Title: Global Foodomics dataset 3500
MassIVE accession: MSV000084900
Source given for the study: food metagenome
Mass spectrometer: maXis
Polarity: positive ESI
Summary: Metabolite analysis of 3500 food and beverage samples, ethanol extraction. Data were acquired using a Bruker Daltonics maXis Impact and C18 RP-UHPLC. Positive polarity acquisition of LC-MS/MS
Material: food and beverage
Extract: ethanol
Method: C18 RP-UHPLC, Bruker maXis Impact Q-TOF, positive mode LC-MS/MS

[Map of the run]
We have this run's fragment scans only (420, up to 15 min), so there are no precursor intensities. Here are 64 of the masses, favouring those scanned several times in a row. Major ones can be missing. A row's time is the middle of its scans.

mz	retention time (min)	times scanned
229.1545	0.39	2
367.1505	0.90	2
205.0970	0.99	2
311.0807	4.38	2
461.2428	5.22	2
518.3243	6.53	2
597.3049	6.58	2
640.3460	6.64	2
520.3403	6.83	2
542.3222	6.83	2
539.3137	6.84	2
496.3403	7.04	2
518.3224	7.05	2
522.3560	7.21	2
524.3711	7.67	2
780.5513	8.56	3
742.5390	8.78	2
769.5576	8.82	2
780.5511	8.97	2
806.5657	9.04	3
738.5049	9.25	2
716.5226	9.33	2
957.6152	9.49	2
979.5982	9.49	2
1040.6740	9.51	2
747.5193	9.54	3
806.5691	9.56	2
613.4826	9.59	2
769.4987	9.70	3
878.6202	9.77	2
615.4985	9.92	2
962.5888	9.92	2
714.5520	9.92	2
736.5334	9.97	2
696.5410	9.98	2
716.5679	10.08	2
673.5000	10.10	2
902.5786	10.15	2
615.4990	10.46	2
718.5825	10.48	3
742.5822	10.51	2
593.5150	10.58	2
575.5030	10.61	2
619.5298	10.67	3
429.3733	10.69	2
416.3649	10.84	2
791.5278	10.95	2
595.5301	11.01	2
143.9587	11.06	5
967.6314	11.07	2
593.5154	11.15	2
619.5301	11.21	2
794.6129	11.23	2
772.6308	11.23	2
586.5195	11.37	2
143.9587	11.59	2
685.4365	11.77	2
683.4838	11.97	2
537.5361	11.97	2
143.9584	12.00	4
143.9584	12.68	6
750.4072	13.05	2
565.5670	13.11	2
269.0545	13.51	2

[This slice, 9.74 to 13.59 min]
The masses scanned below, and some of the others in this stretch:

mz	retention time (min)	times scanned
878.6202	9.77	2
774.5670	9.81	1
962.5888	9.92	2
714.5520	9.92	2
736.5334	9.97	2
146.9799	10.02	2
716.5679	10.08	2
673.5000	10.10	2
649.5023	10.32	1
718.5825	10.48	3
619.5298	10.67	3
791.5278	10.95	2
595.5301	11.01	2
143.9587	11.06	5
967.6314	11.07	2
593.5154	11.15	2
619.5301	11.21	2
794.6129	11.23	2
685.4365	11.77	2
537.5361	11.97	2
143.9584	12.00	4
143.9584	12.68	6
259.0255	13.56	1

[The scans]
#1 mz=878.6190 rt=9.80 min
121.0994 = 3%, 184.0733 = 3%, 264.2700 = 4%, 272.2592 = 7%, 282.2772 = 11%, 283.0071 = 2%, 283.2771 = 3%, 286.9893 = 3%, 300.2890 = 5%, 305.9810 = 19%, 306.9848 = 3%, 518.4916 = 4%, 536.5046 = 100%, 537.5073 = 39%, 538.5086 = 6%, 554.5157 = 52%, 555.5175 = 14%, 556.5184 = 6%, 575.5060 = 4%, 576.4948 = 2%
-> Tentatively the lipid Hex2Cer 34:1;O3 (C46H87NO14, [M+H]+). Estimated probability 0.73.
Fragment ions: 272.2592: C16H34NO2+ | 300.2890: C18H38NO2+ | 518.4916: C34H64NO2+ | 536.5046: C34H66NO3+ | 554.5157: C34H68NO4+ | 575.5060: C37H67O4+

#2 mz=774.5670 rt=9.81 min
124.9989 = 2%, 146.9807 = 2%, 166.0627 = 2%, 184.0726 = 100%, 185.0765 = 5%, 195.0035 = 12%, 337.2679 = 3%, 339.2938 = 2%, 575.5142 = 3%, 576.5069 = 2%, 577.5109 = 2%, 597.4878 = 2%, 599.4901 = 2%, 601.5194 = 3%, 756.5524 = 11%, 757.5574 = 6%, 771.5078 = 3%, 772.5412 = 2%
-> Ion C42H81NO9P+, likely [M+H]+ of C42H80NO9P; structure open. Estimated probability 0.94.
Fragment ions: 184.0726: C5H15NO4P+ | 756.5524: C42H79NO8P+ (loss of H2O)

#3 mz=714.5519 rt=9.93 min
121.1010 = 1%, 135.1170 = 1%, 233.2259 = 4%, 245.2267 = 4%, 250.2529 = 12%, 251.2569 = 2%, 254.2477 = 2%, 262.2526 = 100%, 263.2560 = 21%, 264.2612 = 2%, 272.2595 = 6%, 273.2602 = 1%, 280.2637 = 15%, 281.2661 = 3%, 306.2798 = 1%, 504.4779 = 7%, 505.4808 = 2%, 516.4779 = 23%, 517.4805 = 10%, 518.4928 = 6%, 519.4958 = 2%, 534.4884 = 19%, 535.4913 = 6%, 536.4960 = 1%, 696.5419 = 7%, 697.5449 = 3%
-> Tentatively the lipid HexCer 34:2;O3 (C40H75NO9, [M+H]+). Estimated probability 0.53.
Fragment ions: 233.2259: C17H29+ | 245.2267: C18H29+ | 250.2529: C17H32N+ | 262.2526: C18H32N+ | 272.2595: C16H34NO2+ | 280.2637: C18H34NO+ | 504.4779: C33H62NO2+ | 516.4779: C34H62NO2+ | 518.4928: C34H64NO2+ | 534.4884: C34H64NO3+ | 696.5419: C40H74NO8+ (loss of H2O)

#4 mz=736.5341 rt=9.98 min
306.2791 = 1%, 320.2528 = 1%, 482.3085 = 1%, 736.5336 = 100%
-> Appears at about the same time as scan 3, and together they fit one molecule, C40H75NO9, as [M+H]+ there and [M+Na]+ here. Tentatively the lipid HexCer 34:2;O3 (C40H75NO9, [M+Na]+). Estimated probability 0.60.
Fragment ions: 306.2791: C20H36NO+ | 482.3085: C24H45NNaO7+ | 736.5336: C40H75NNaO9+ (precursor)

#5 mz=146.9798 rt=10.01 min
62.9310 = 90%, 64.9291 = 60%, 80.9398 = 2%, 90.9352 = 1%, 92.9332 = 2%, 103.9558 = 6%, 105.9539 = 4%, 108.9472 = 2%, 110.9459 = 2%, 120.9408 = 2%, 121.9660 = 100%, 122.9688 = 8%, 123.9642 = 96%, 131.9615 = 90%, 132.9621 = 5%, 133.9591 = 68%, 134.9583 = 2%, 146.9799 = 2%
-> Likely inorganic or metal-containing ion. Estimated probability 0.80.

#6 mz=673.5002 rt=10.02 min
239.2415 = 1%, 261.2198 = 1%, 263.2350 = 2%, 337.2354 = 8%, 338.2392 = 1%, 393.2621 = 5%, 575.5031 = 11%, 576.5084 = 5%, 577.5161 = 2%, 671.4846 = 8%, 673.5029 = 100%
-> Best ion formula, uncertain: C39H70NaO7+.
Fragment ions: 261.2198: C16H30NaO+ | 263.2350: C16H32NaO+ | 337.2354: C18H34NaO4+ | 673.5029: C39H70NaO7+ (precursor)

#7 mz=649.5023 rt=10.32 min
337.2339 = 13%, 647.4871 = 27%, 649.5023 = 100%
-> Best ion formula, uncertain: C37H70NaO7+. This scan alone may not settle the call.

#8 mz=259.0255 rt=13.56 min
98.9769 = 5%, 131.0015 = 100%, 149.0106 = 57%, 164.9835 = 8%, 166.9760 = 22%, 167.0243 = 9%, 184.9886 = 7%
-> Likely metal adduct ion. Estimated probability 0.82.

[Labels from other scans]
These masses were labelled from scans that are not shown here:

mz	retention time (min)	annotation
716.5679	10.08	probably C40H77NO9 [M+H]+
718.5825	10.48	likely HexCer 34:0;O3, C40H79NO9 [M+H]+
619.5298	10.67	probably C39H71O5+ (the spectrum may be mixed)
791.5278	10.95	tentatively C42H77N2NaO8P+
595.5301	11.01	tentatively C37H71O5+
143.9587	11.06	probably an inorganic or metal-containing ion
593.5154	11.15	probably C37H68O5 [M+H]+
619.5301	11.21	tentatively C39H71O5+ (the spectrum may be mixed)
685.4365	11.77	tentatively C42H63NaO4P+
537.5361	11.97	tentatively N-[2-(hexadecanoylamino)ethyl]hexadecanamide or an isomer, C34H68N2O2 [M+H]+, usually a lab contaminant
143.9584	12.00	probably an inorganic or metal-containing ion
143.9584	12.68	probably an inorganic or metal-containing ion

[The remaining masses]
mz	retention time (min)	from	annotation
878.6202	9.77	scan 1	tentatively Hex2Cer 34:1;O3, C46H87NO14 [M+H]+
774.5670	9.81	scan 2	probably C42H80NO9P [M+H]+
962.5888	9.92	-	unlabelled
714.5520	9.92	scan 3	tentatively HexCer 34:2;O3, C40H75NO9 [M+H]+
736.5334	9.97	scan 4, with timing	probably [M+Na]+ of the molecule that gives 714.5520 (tentatively HexCer 34:2;O3)
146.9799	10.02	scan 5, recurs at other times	probably an inorganic or metal-containing ion (perhaps background, or a peak's tail)
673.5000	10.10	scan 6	tentatively C39H70NaO7+
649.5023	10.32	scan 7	tentatively C37H70NaO7+
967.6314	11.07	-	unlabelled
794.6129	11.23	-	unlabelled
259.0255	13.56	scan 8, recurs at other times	probably a metal adduct ion (perhaps background, or a peak's tail)

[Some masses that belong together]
- At 9.92 min, 2 masses probably come from one molecule, tentatively HexCer 34:2;O3 (C40H75NO9): 714.5520 [M+H]+ and 736.5334 [M+Na]+.